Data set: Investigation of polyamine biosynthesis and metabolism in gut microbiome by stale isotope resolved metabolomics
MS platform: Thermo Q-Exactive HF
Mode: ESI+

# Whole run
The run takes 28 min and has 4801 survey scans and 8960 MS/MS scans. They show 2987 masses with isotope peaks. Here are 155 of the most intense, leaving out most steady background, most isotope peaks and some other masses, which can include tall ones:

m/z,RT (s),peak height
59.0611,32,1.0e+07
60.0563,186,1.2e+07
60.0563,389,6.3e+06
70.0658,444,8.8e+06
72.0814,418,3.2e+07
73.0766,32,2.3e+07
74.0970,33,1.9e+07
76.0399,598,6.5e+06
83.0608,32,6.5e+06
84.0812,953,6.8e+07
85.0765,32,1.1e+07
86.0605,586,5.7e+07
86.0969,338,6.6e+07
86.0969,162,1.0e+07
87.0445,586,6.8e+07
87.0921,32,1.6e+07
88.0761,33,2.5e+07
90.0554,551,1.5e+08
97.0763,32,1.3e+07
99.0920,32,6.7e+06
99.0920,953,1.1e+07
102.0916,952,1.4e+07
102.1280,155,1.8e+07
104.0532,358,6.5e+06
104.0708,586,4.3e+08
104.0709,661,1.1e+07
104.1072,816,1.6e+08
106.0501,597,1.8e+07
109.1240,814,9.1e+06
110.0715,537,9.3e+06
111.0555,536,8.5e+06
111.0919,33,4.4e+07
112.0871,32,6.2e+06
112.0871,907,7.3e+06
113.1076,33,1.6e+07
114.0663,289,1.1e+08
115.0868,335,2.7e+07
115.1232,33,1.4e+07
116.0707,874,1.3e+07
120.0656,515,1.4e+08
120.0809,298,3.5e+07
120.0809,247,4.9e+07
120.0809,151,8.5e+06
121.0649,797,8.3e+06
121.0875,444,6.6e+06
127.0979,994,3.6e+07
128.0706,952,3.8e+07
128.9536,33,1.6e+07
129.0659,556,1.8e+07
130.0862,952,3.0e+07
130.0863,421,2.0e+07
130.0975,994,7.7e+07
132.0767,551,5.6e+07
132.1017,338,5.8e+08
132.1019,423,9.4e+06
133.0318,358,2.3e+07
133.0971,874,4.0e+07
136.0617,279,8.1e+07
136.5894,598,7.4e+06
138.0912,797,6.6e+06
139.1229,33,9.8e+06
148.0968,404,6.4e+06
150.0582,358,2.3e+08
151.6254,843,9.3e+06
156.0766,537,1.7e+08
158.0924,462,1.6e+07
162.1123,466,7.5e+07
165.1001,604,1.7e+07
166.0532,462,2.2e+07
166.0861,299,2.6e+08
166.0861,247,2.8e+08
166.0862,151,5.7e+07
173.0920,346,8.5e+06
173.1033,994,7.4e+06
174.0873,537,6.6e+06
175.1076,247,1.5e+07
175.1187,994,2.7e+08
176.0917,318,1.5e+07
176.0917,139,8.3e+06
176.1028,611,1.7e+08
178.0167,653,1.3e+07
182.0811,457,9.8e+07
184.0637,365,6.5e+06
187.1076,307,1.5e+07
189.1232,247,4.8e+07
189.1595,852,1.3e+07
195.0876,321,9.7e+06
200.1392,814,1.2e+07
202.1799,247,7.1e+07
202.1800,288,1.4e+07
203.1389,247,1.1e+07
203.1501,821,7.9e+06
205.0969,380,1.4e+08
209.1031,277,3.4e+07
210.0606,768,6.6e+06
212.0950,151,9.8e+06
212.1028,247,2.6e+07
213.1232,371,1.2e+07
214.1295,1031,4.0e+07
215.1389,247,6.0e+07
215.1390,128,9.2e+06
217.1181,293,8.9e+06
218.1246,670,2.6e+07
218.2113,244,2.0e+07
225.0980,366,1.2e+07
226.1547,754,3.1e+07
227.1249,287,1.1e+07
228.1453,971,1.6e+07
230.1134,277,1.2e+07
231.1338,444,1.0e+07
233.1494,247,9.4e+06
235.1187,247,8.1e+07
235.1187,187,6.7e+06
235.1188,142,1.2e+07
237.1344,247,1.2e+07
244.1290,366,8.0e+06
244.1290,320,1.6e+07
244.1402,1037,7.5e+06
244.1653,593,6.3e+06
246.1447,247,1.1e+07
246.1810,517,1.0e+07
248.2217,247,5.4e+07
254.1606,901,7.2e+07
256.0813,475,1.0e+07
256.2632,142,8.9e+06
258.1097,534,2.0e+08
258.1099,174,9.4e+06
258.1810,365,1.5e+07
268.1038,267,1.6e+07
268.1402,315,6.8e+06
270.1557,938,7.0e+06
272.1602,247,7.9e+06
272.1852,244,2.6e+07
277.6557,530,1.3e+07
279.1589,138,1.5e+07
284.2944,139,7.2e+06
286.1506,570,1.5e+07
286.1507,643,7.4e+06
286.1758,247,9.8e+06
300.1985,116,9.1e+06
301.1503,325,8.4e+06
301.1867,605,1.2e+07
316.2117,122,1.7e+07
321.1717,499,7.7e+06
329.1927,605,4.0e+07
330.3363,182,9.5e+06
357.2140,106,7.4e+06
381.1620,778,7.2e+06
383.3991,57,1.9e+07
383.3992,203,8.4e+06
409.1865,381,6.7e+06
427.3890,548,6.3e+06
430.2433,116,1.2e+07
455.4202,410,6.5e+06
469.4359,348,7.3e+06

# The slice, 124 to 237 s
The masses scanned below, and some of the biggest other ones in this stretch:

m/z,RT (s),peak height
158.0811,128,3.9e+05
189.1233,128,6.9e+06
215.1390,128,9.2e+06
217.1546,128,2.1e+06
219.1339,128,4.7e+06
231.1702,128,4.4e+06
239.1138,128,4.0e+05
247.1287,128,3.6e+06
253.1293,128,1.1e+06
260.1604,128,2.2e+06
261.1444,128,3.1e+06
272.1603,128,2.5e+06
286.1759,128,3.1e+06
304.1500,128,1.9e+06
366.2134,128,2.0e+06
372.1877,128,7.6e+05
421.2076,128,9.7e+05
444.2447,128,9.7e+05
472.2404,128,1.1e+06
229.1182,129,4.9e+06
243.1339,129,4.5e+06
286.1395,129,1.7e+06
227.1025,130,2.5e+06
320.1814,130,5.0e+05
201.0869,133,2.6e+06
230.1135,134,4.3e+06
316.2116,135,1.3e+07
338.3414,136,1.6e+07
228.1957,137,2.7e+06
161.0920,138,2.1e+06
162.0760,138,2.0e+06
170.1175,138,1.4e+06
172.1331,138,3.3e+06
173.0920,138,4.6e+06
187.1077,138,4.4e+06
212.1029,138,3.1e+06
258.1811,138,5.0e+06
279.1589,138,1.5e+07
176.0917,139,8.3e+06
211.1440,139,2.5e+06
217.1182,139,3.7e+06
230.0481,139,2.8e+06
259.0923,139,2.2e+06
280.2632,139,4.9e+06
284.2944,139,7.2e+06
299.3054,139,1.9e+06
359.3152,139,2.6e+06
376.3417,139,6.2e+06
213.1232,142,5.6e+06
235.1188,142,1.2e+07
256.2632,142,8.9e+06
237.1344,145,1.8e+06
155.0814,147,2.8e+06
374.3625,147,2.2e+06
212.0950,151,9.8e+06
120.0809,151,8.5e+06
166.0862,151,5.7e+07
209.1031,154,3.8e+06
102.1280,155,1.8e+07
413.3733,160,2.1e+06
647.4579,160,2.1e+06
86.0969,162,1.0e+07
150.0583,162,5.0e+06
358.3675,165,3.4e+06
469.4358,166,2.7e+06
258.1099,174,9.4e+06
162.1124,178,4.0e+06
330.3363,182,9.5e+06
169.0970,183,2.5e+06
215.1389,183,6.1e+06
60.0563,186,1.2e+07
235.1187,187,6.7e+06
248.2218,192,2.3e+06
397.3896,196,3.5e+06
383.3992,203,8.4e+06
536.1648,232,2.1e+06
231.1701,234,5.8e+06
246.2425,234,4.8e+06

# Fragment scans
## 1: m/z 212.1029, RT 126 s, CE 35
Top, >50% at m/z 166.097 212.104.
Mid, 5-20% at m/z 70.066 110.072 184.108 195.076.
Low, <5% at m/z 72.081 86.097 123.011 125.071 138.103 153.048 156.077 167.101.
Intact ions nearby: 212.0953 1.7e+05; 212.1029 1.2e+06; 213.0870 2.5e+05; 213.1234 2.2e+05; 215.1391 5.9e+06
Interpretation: Ion C9H14N3O3+, likely [M+H]+ of C9H13N3O3; structure open. (p = 0.79). Likely class: Carboxylic acids and derivatives.
Fragment ions: 212.104: C9H14N3O3+ precursor; 195.076: C9H11N2O3+; 184.108: C8H14N3O2+; 166.097: C8H12N3O+; 138.103: C7H12N3+; 125.071: C6H9N2O+; 110.072: C5H8N3+; 70.066: C4H8N+

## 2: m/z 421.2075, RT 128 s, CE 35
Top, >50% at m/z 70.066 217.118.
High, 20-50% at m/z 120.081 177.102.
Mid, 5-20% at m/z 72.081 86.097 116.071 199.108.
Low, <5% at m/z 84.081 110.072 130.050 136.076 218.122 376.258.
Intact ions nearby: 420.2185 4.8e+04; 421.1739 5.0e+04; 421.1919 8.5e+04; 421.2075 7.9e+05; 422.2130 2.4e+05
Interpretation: Ion C20H29N4O6+, likely [M+H]+ of C20H28N4O6; structure open. (p = 0.98). Likely class: Polypeptides.
Possible structures for C20H28N4O6 [M+H]+ (probability): CC(O)C(NC(=O)C1CCCN1C(=O)C(Cc1ccccc1)NC(=O)CN)C(=O)O (in silico) 0.20; not listed 0.80
Fragment ions: 217.118: C9H17N2O4+; 199.108: C9H15N2O3+; 177.102: C10H13N2O+; 120.081: C8H10N+; 116.071: C5H10NO2+; 110.072: C5H8N3+; 86.097: C5H12N+; 72.081: C4H10N+; 70.066: C4H8N+

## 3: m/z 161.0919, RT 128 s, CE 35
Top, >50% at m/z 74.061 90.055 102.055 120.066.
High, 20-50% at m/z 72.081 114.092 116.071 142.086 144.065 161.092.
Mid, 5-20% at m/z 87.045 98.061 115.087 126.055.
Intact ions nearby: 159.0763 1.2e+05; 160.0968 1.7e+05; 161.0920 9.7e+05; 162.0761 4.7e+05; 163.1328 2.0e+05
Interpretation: Ion formula C6H13N2O3+; adduct and structure open. (p = 1.00).
Fragment ions: 161.092: C6H13N2O3+ precursor; 144.065: C6H10NO3+; 126.055: C6H8NO2+; 120.066: C4H10NO3+; 116.071: C5H10NO2+; 115.087: C5H11N2O+; 102.055: C4H8NO2+; 98.061: C5H8NO+; 90.055: C3H8NO2+; 87.045: C4H7O2+; 74.061: C3H8NO+; 72.081: C4H10N+

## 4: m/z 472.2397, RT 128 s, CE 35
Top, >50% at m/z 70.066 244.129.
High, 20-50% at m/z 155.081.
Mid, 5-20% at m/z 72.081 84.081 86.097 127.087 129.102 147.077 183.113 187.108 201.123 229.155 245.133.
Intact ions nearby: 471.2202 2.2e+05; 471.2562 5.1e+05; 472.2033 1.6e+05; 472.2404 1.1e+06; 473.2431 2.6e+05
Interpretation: Ion formula C20H34N5O8+; adduct and structure open. (p = 0.95).
Fragment ions: 244.129: C10H18N3O4+; 229.155: C11H21N2O3+; 201.123: C9H17N2O3+; 187.108: C8H15N2O3+; 183.113: C9H15N2O2+; 155.081: C7H11N2O2+; 147.077: C5H11N2O3+; 129.102: C6H13N2O+; 127.087: C6H11N2O+; 86.097: C5H12N+; 84.081: C5H10N+; 72.081: C4H10N+; 70.066: C4H8N+

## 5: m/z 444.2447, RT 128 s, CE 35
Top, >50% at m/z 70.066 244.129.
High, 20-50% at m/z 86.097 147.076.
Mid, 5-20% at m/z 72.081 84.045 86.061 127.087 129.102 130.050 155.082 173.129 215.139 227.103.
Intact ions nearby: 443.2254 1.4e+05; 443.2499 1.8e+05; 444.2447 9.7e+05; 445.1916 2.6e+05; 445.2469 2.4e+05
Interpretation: Ion C19H34N5O7+, likely [M+H]+ of C19H33N5O7; structure open. (p = 0.96).
Fragment ions: 244.129: C10H18N3O4+; 227.103: C10H15N2O4+; 215.139: C10H19N2O3+; 173.129: C8H17N2O2+; 155.082: C7H11N2O2+; 147.076: C5H11N2O3+; 130.050: C5H8NO3+; 129.102: C6H13N2O+; 127.087: C6H11N2O+; 86.097: C5H12N+; 86.061: C4H8NO+; 84.045: C4H6NO+; 72.081: C4H10N+; 70.066: C4H8N+

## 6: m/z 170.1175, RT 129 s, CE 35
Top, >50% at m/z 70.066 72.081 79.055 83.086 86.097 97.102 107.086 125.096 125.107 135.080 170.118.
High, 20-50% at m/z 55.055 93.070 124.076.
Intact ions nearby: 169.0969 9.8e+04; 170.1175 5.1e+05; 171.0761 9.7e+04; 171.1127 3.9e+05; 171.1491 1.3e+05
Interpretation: Ion formula C9H16NO2+; adduct and structure open. (p = 0.98).
Fragment ions: 170.118: C9H16NO2+ precursor; 135.080: C9H11O+; 125.096: C8H13O+; 124.076: C7H10NO+; 107.086: C8H11+; 97.102: C7H13+; 93.070: C7H9+; 86.097: C5H12N+; 83.086: C6H11+; 79.055: C6H7+; 72.081: C4H10N+; 70.066: C4H8N+; 55.055: C4H7+

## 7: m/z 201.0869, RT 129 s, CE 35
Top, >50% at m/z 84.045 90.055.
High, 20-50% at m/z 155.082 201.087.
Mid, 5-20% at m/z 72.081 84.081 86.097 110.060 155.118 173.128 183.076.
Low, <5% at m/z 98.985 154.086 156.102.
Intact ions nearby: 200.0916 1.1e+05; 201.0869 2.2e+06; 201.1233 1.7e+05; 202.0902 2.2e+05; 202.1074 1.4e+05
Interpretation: Level 3: related to the [M+H]+ ion of Pyroglutamylvaline, CC(C)C(NC(=O)C1CCC(=O)N1)C(=O)O, with -C2H4 (-28.0313 Da). So [M+H]+ of C8H12N2O4. The formula is firmer than the structure.
Fragment ions: 201.087: C8H13N2O4+ precursor; 183.076: C8H11N2O3+; 155.082: C7H11N2O2+; 110.060: C6H8NO+; 90.055: C3H8NO2+; 86.097: C5H12N+; 84.045: C4H6NO+; 72.081: C4H10N+

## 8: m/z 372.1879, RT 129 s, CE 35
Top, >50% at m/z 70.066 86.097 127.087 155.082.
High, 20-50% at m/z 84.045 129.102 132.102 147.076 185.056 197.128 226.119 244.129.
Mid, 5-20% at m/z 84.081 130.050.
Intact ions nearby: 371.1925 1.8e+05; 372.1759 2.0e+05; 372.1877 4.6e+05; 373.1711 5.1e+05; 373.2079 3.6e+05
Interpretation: Ion C15H26N5O6+, likely [M+H]+ of C15H25N5O6; structure open. (p = 0.95).
Fragment ions: 244.129: C10H18N3O4+; 226.119: C10H16N3O3+; 197.128: C10H17N2O2+; 185.056: C7H9N2O4+; 155.082: C7H11N2O2+; 147.076: C5H11N2O3+; 132.102: C6H14NO2+; 130.050: C5H8NO3+; 129.102: C6H13N2O+; 127.087: C6H11N2O+; 86.097: C5H12N+; 84.081: C5H10N+; 84.045: C4H6NO+; 70.066: C4H8N+

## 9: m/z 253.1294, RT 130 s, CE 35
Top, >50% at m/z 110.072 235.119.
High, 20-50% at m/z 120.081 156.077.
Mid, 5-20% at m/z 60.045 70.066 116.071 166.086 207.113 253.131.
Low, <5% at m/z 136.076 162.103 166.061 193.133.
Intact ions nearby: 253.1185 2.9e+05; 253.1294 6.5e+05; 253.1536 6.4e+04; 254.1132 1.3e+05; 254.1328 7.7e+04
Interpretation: Ion formula C11H17N4O3+; adduct and structure open. (p = 1.00). Likely class: Carboxylic acids and derivatives.
Fragment ions: 253.131: C11H17N4O3+ precursor; 235.119: C11H15N4O2+; 166.086: C9H12NO2+; 156.077: C6H10N3O2+; 120.081: C8H10N+; 116.071: C5H10NO2+; 110.072: C5H8N3+; 70.066: C4H8N+; 60.045: C2H6NO+

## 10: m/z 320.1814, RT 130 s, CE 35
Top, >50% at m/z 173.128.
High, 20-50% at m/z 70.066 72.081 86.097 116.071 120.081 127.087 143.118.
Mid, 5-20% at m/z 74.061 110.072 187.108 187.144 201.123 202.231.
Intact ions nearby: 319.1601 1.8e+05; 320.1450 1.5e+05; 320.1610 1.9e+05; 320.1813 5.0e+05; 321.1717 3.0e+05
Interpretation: Ion C13H26N3O6+, likely [M+H]+ of C13H25N3O6; structure open. (p = 0.90).
Fragment ions: 201.123: C9H17N2O3+; 187.144: C9H19N2O2+; 187.108: C8H15N2O3+; 173.128: C8H17N2O2+; 143.118: C7H15N2O+; 127.087: C6H11N2O+; 120.081: C8H10N+; 116.071: C5H10NO2+; 110.072: C5H8N3+; 86.097: C5H12N+; 74.061: C3H8NO+; 72.081: C4H10N+; 70.066: C4H8N+

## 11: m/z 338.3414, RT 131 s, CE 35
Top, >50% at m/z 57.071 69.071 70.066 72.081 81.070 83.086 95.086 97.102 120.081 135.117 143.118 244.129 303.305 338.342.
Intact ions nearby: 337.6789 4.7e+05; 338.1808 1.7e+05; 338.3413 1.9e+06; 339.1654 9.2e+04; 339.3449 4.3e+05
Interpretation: Likely the lipid FA 22:1 amide (C22H43NO, [M+H]+). (p = 0.83).
Fragment ions: 338.342: C22H44NO+ precursor; 303.305: C22H39+; 135.117: C10H15+; 97.102: C7H13+; 95.086: C7H11+; 83.086: C6H11+; 81.070: C6H9+; 72.081: C4H10N+; 70.066: C4H8N+; 69.071: C5H9+; 57.071: C4H9+

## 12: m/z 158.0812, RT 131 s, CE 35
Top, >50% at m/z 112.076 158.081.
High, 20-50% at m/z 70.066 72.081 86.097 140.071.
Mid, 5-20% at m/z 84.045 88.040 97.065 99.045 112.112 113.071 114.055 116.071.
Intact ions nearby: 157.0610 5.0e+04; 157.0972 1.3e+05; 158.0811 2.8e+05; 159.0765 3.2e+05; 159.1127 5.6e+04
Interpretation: Ion formula C7H12NO3+; adduct and structure open. (p = 1.00).
Fragment ions: 158.081: C7H12NO3+ precursor; 140.071: C7H10NO2+; 116.071: C5H10NO2+; 114.055: C5H8NO2+; 112.076: C6H10NO+; 99.045: C5H7O2+; 97.065: C6H9O+; 88.040: C3H6NO2+; 86.097: C5H12N+; 84.045: C4H6NO+; 72.081: C4H10N+; 70.066: C4H8N+

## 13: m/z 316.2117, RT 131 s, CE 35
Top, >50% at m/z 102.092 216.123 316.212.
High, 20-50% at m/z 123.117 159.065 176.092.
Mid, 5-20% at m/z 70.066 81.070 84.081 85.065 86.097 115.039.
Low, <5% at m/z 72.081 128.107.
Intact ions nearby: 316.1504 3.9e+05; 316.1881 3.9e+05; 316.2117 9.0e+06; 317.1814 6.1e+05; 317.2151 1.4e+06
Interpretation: Tentatively COC(=O)CCC(=O)OCCN1C(C)(C)CC(O)CC1(C)C (C16H29NO5, [M+H]+). (p = 0.61). Likely class: Fatty Acyls.
Possible structures for C16H29NO5 [M+H]+ (probability): COC(=O)CCC(=O)OCCN1C(C)(C)CC(O)CC1(C)C 0.61; C=C(CC(=O)OC)OOCCN1C(C)(C)CC(O)CC1(C)C 0.07; COC(=O)CCC(=O)OCCN1C(C)(C)CCC(O)C1(C)C 0.05; not listed 0.27
Fragment ions: 316.212: C16H30NO5+ precursor; 216.123: C10H18NO4+; 176.092: C7H14NO4+; 159.065: C7H11O4+; 128.107: C7H14NO+; 123.117: C9H15+; 115.039: C5H7O3+; 102.092: C5H12NO+; 86.097: C5H12N+; 85.065: C5H9O+; 84.081: C5H10N+; 81.070: C6H9+; 72.081: C4H10N+; 70.066: C4H8N+

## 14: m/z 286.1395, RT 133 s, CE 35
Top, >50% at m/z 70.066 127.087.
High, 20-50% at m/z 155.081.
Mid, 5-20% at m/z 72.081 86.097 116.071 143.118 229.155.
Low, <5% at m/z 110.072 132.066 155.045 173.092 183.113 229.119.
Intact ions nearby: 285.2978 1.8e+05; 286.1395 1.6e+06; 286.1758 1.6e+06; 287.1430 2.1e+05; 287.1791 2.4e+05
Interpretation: Ion formula C12H20N3O5+; adduct and structure open. (p = 1.00). Likely class: Carboxylic acids and derivatives. May be an in-source fragment.
Fragment ions: 155.081: C7H11N2O2+; 143.118: C7H15N2O+; 132.066: C5H10NO3+; 127.087: C6H11N2O+; 116.071: C5H10NO2+; 110.072: C5H8N3+; 86.097: C5H12N+; 72.081: C4H10N+; 70.066: C4H8N+

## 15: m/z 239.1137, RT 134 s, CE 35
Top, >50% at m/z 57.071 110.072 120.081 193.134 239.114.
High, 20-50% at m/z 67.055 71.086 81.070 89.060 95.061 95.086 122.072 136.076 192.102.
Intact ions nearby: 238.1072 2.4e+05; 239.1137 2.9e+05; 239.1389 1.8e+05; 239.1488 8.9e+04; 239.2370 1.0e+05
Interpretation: Ion formula probably C10H15N4O3+. (p = 0.77) The spectrum may be mixed.
Fragment ions: 239.114: C10H15N4O3+ precursor; 192.102: C9H12N4O+•; 136.076: C8H10NO+; 122.072: C6H8N3+; 120.081: C8H10N+; 110.072: C5H8N3+; 95.086: C7H11+; 95.061: C5H7N2+; 89.060: C4H9O2+; 81.070: C6H9+; 71.086: C5H11+; 67.055: C5H7+; 57.071: C4H9+

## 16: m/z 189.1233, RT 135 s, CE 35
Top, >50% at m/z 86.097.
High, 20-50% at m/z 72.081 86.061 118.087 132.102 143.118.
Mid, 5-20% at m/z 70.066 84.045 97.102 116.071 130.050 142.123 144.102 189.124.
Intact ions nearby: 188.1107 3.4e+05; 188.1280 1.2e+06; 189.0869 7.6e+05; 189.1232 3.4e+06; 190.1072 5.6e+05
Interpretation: Ion C8H17N2O3+, likely [M+H]+ of C8H16N2O3; structure open. (p = 0.98).
Fragment ions: 189.124: C8H17N2O3+ precursor; 144.102: C7H14NO2+; 143.118: C7H15N2O+; 132.102: C6H14NO2+; 130.050: C5H8NO3+; 118.087: C5H12NO2+; 116.071: C5H10NO2+; 97.102: C7H13+; 86.097: C5H12N+; 86.061: C4H8NO+; 84.045: C4H6NO+; 72.081: C4H10N+; 70.066: C4H8N+

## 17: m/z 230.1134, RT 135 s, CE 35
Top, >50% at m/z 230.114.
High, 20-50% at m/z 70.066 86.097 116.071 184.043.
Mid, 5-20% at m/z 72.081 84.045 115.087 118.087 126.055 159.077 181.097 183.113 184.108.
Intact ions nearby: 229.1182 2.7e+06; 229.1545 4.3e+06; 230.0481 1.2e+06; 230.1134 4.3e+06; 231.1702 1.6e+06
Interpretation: Ion formula C9H16N3O4+; adduct and structure open. (p = 0.98).
Fragment ions: 230.114: C9H16N3O4+ precursor; 184.108: C8H14N3O2+; 159.077: C6H11N2O3+; 126.055: C6H8NO2+; 118.087: C5H12NO2+; 116.071: C5H10NO2+; 115.087: C5H11N2O+; 86.097: C5H12N+; 84.045: C4H6NO+; 72.081: C4H10N+; 70.066: C4H8N+

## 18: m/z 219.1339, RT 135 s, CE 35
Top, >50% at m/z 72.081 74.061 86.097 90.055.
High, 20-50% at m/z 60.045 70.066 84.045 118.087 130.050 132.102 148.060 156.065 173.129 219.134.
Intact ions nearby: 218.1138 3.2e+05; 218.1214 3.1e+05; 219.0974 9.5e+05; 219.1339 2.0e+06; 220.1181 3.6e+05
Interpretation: Ion C9H19N2O4+, likely [M+H]+ of C9H18N2O4; structure open. (p = 0.94). Likely class: Carboxylic acids and derivatives.
Possible structures for C9H18N2O4 [M+H]+ (probability): Ser-Ile, CCC(C)C(NC(=O)C(N)CO)C(=O)O 0.08; Serylleucine, CC(C)CC(NC(=O)C(N)CO)C(=O)O 0.05; not listed 0.87
Fragment ions: 219.134: C9H19N2O4+ precursor; 173.129: C8H17N2O2+; 156.065: C7H10NO3+; 148.060: C5H10NO4+; 132.102: C6H14NO2+; 130.050: C5H8NO3+; 118.087: C5H12NO2+; 90.055: C3H8NO2+; 86.097: C5H12N+; 84.045: C4H6NO+; 74.061: C3H8NO+; 72.081: C4H10N+; 70.066: C4H8N+; 60.045: C2H6NO+

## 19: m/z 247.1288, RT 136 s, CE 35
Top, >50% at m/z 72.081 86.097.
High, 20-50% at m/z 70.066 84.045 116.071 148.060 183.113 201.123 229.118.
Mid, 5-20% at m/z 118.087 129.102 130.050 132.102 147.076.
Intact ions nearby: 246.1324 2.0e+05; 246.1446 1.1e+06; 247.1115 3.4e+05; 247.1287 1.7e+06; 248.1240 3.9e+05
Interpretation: [M+H]+ of C10H18N2O5; a weak lead is H-glu-val-oh, CC(C)C(NC(=O)C(N)CCC(=O)O)C(=O)O or something close to it. (p = 0.52). Likely class: Carboxylic acids and derivatives.
Possible structures for C10H18N2O5 [M+H]+ (probability): H-glu-val-oh, CC(C)C(NC(=O)C(N)CCC(=O)O)C(=O)O 0.42; gamma-glutamylvaline, CC(C)C(NC(=O)CCC(N)C(=O)O)C(=O)O 0.11; not listed 0.47
Fragment ions: 229.118: C10H17N2O4+; 201.123: C9H17N2O3+; 183.113: C9H15N2O2+; 148.060: C5H10NO4+; 147.076: C5H11N2O3+; 132.102: C6H14NO2+; 130.050: C5H8NO3+; 129.102: C6H13N2O+; 118.087: C5H12NO2+; 116.071: C5H10NO2+; 86.097: C5H12N+; 84.045: C4H6NO+; 72.081: C4H10N+; 70.066: C4H8N+

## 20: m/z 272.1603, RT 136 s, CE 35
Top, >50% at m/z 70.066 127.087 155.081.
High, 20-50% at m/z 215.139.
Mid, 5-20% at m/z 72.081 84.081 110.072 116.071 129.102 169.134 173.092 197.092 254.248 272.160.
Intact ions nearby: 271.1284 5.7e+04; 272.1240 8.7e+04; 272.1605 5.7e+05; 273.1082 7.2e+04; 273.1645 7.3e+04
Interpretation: Ion C12H22N3O4+, likely [M+H]+ of C12H21N3O4; structure open. (p = 0.96). Likely class: Polypeptides.
Possible structures for C12H21N3O4 [M+H]+ (probability): Gly-Pro-Val, CC(C)C(NC(=O)C1CCCN1C(=O)CN)C(=O)O 0.51; not listed 0.49
Fragment ions: 272.160: C12H22N3O4+ precursor; 215.139: C10H19N2O3+; 197.092: C9H13N2O3+; 173.092: C7H13N2O3+; 169.134: C9H17N2O+; 155.081: C7H11N2O2+; 129.102: C6H13N2O+; 127.087: C6H11N2O+; 116.071: C5H10NO2+; 110.072: C5H8N3+; 84.081: C5H10N+; 72.081: C4H10N+; 70.066: C4H8N+

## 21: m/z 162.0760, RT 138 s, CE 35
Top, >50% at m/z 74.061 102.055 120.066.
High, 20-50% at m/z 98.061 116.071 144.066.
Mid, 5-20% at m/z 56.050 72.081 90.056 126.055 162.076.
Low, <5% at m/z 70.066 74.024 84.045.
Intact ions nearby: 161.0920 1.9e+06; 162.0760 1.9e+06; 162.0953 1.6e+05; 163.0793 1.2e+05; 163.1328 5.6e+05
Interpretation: Ion C6H12NO4+, likely [M+H]+ of C6H11NO4; structure open. (p = 0.98). Likely class: Carboxylic acids and derivatives.
Possible structures for C6H11NO4 [M+H]+ (probability): N-acetyl-threonine, CC(=O)NC(C(=O)O)C(C)O 0.17; not listed 0.83
Fragment ions: 162.076: C6H12NO4+ precursor; 144.066: C6H10NO3+; 126.055: C6H8NO2+; 120.066: C4H10NO3+; 116.071: C5H10NO2+; 102.055: C4H8NO2+; 98.061: C5H8NO+; 90.056: C3H8NO2+; 74.061: C3H8NO+; 72.081: C4H10N+; 56.050: C3H6N+

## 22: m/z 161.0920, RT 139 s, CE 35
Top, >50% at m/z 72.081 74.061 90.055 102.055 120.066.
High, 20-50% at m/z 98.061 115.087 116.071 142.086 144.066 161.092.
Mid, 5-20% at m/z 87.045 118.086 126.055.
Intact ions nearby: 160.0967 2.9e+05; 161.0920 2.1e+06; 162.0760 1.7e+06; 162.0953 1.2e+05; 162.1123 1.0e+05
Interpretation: Ion formula C6H13N2O3+; adduct and structure open. (p = 1.00). Likely class: Carboxylic acids and derivatives.
Fragment ions: 161.092: C6H13N2O3+ precursor; 144.066: C6H10NO3+; 126.055: C6H8NO2+; 120.066: C4H10NO3+; 118.086: C5H12NO2+; 116.071: C5H10NO2+; 115.087: C5H11N2O+; 102.055: C4H8NO2+; 98.061: C5H8NO+; 90.055: C3H8NO2+; 87.045: C4H7O2+; 74.061: C3H8NO+; 72.081: C4H10N+

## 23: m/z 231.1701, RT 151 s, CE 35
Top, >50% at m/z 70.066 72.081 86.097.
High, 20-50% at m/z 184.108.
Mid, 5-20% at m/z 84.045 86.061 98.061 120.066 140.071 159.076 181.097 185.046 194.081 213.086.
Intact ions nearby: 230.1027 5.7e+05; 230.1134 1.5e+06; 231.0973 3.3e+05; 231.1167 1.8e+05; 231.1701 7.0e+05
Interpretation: Ion formula C11H23N2O3+; adduct and structure open. (p = 0.99). Likely class: Carboxylic acids and derivatives.
Possible structures for C11H22N2O3 [M+H]+ (probability): Valylleucine, CC(C)CC(NC(=O)C(N)C(C)C)C(=O)O 0.10; H-Ile-Val-OH, CCC(C)C(N)C(=O)NC(C(=O)O)C(C)C 0.04; Leucylvaline, CC(C)CC(N)C(=O)NC(C(=O)O)C(C)C 0.04; not listed 0.82
Fragment ions: 159.076: C6H11N2O3+; 120.066: C4H10NO3+; 98.061: C5H8NO+; 86.097: C5H12N+; 86.061: C4H8NO+; 84.045: C4H6NO+; 72.081: C4H10N+; 70.066: C4H8N+

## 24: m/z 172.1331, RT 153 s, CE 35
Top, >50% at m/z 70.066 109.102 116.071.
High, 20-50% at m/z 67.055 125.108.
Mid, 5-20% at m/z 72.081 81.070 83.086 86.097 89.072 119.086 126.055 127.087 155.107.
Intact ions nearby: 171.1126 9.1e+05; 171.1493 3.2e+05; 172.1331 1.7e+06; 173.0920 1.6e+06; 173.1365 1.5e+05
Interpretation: Ion formula C9H18NO2+; adduct and structure open. (p = 0.99).
Fragment ions: 155.107: C9H15O2+; 119.086: C9H11+; 116.071: C5H10NO2+; 109.102: C8H13+; 86.097: C5H12N+; 83.086: C6H11+; 81.070: C6H9+; 72.081: C4H10N+; 70.066: C4H8N+; 67.055: C5H7+

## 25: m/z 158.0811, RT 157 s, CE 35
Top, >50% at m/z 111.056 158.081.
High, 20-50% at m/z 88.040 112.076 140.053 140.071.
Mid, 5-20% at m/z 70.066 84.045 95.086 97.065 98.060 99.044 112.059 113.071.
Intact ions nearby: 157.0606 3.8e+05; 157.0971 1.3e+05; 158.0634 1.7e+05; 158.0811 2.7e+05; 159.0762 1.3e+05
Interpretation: Ion C7H12NO3+, likely [M+H]+ of C7H11NO3; structure open.

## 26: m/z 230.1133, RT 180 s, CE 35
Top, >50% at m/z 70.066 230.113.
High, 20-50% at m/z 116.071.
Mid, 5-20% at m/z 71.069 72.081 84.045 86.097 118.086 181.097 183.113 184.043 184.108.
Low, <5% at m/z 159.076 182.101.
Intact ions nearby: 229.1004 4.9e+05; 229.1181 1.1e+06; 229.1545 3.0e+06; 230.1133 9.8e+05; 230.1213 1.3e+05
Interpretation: Ion C9H16N3O4+, likely [M+H]+ of C9H15N3O4; structure open. (p = 0.93).
Fragment ions: 230.113: C9H16N3O4+ precursor; 184.108: C8H14N3O2+; 159.076: C6H11N2O3+; 118.086: C5H12NO2+; 116.071: C5H10NO2+; 86.097: C5H12N+; 84.045: C4H6NO+; 72.081: C4H10N+; 70.066: C4H8N+

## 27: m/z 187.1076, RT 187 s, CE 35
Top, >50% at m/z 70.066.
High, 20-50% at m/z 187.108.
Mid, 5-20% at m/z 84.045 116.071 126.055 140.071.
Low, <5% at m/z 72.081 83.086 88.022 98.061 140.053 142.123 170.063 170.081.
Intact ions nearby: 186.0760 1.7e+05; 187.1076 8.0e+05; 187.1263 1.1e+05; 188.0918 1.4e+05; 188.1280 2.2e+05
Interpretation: Ion C8H15N2O3+, likely [M+H]+ of C8H14N2O3; structure open. (p = 0.95). Likely class: Carboxylic acids and derivatives.
Possible structures for C8H14N2O3 [M+H]+ (probability): Alanyl-proline, CC(N)C(=O)N1CCCC1C(=O)O 0.38; not listed 0.62
Fragment ions: 187.108: C8H15N2O3+ precursor; 140.071: C7H10NO2+; 126.055: C6H8NO2+; 116.071: C5H10NO2+; 84.045: C4H6NO+; 70.066: C4H8N+

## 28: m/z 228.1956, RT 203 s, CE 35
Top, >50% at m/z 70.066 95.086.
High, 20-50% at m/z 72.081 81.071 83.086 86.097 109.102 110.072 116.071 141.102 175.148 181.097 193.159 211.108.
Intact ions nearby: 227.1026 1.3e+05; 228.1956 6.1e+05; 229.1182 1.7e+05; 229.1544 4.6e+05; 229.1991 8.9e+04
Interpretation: Ion formula C13H26NO2+; adduct and structure open. (p = 0.98).
Fragment ions: 193.159: C13H21O+; 175.148: C13H19+; 116.071: C5H10NO2+; 109.102: C8H13+; 95.086: C7H11+; 86.097: C5H12N+; 83.086: C6H11+; 81.071: C6H9+; 72.081: C4H10N+; 70.066: C4H8N+

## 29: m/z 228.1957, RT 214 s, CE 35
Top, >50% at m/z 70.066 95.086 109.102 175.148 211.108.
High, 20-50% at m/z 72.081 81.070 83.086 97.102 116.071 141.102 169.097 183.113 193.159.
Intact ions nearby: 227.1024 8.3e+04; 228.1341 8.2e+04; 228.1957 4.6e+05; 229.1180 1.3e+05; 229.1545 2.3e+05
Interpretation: Ion formula C13H26NO2+; adduct and structure open. (p = 0.99).
Possible structures (probability): 1-(heptan-2-ylamino)cyclopentane-1-carboxylic acid, CCCCCC(C)NC1(C(=O)O)CCCC1 as [M+H]+ 0.07; [(5Z,9Z)-undeca-5,9-dienyl] acetate, CC=CCCC=CCCCCOC(C)=O as [M+NH4]+ 0.06; not listed 0.87
Fragment ions: 193.159: C13H21O+; 175.148: C13H19+; 116.071: C5H10NO2+; 109.102: C8H13+; 97.102: C7H13+; 95.086: C7H11+; 83.086: C6H11+; 81.070: C6H9+; 72.081: C4H10N+; 70.066: C4H8N+

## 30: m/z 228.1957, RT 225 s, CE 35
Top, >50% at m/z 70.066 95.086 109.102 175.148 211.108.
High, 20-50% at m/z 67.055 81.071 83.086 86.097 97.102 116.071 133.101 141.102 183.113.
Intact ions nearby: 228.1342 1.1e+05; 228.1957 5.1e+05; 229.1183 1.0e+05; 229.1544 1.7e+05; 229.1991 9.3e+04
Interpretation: Ion formula C13H26NO2+; adduct and structure open. (p = 0.99).
Fragment ions: 175.148: C13H19+; 133.101: C10H13+; 109.102: C8H13+; 97.102: C7H13+; 95.086: C7H11+; 83.086: C6H11+; 81.071: C6H9+; 67.055: C5H7+

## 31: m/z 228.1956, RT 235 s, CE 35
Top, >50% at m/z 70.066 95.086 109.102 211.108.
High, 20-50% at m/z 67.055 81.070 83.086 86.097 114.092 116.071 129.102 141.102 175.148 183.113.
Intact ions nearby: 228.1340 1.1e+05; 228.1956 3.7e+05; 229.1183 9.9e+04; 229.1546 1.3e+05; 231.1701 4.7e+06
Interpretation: Ion formula C13H26NO2+; adduct and structure open. (p = 0.99).
Fragment ions: 175.148: C13H19+; 116.071: C5H10NO2+; 114.092: C6H12NO+; 109.102: C8H13+; 95.086: C7H11+; 86.097: C5H12N+; 83.086: C6H11+; 81.070: C6H9+; 70.066: C4H8N+; 67.055: C5H7+

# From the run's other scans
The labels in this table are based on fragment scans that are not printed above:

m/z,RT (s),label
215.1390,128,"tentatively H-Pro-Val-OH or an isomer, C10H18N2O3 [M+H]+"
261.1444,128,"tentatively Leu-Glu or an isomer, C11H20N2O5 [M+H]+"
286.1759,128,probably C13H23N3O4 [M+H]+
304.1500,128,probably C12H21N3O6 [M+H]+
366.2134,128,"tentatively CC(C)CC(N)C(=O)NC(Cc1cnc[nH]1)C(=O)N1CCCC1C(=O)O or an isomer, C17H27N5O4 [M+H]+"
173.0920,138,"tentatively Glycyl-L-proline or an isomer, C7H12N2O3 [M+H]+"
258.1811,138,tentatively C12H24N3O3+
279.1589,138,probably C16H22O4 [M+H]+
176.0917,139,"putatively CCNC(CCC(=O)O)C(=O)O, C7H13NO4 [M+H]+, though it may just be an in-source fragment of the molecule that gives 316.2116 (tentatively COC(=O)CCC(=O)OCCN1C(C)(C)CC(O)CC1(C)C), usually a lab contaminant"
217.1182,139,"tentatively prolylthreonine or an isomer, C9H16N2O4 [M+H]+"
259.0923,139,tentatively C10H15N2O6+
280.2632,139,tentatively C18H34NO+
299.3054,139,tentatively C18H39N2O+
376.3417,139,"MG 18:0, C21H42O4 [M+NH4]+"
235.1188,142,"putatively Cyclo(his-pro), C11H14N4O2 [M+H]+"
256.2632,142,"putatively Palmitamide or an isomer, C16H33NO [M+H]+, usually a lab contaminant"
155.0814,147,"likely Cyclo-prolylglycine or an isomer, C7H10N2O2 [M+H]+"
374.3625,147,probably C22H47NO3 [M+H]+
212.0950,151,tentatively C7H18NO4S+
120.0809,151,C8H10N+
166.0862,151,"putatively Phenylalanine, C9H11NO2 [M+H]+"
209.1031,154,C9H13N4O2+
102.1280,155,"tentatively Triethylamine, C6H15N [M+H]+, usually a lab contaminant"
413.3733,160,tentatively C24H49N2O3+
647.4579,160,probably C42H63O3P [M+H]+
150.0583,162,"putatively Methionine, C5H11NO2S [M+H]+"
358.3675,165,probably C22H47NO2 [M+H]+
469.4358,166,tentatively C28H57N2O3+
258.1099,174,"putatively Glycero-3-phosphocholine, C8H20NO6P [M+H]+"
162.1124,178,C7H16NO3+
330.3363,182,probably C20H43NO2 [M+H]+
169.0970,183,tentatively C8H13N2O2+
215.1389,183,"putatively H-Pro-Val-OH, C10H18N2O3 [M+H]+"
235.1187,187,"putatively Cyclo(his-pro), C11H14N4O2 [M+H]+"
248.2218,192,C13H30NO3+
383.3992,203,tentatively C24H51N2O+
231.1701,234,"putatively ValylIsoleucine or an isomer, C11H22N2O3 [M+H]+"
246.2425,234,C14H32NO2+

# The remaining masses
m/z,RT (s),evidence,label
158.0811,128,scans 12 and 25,probably C7H11NO3 [M+H]+
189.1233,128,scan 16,probably C8H16N2O3 [M+H]+
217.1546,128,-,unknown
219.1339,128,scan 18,probably C9H18N2O4 [M+H]+
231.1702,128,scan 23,C11H23N2O3+
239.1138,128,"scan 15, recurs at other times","tentatively C10H15N4O3+ (the spectrum may be mixed) (perhaps background, or a peak's tail)"
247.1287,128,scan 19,"tentatively H-glu-val-oh or an isomer, C10H18N2O5 [M+H]+"
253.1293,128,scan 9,C11H17N4O3+
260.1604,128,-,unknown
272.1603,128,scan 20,probably C12H21N3O4 [M+H]+
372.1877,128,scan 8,probably C15H25N5O6 [M+H]+
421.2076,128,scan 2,probably C20H28N4O6 [M+H]+
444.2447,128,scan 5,probably C19H33N5O7 [M+H]+
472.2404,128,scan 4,C20H34N5O8+
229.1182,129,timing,probably [M+H-H2O]+ of the molecule that gives 247.1287 (tentatively H-glu-val-oh or an isomer)
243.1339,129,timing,probably [M+H-H2O]+ of the molecule that gives 261.1444 (tentatively Leu-Glu or an isomer)
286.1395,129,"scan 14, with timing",probably [M+H-H2O]+ of the molecule that gives 304.1500 (C12H21N3O6)
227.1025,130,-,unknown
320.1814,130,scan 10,probably C13H25N3O6 [M+H]+
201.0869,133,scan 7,probably C8H12N2O4 [M+H]+
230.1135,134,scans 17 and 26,probably C9H15N3O4 [M+H]+
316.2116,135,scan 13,"tentatively COC(=O)CCC(=O)OCCN1C(C)(C)CC(O)CC1(C)C, C16H29NO5 [M+H]+, usually a lab contaminant"
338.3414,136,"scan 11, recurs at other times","likely FA 22:1 amide, C22H43NO [M+H]+, usually a lab contaminant (perhaps background, or a peak's tail)"
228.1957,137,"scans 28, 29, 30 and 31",C13H26NO2+
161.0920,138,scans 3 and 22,C6H13N2O3+
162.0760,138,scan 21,probably C6H11NO4 [M+H]+
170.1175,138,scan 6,C9H16NO2+
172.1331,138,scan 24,C9H18NO2+
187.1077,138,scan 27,probably C8H14N2O3 [M+H]+
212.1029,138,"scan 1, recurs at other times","probably C9H13N3O3 [M+H]+ (perhaps background, or a peak's tail)"
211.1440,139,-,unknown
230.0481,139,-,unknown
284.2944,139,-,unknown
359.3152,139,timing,probably [M+H]+ of the molecule that gives 376.3417 (MG 18:0)
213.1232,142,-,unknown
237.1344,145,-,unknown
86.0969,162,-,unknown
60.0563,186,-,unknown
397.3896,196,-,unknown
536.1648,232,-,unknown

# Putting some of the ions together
- At 128 s, 2 masses probably come from one molecule, tentatively H-glu-val-oh or an isomer (C10H18N2O5): 247.1287 [M+H]+ and 229.1182 [M+H-H2O]+.
- At 128 s, 2 masses probably come from one molecule, tentatively Leu-Glu or an isomer (C11H20N2O5): 261.1444 [M+H]+ and 243.1339 [M+H-H2O]+.
- At 128 s, 2 masses probably come from one molecule, C12H21N3O6: 304.1500 [M+H]+ and 286.1395 [M+H-H2O]+.
- At 139 s, 2 masses probably come from one molecule, MG 18:0 (C21H42O4): 376.3417 [M+NH4]+ and 359.3152 [M+H]+.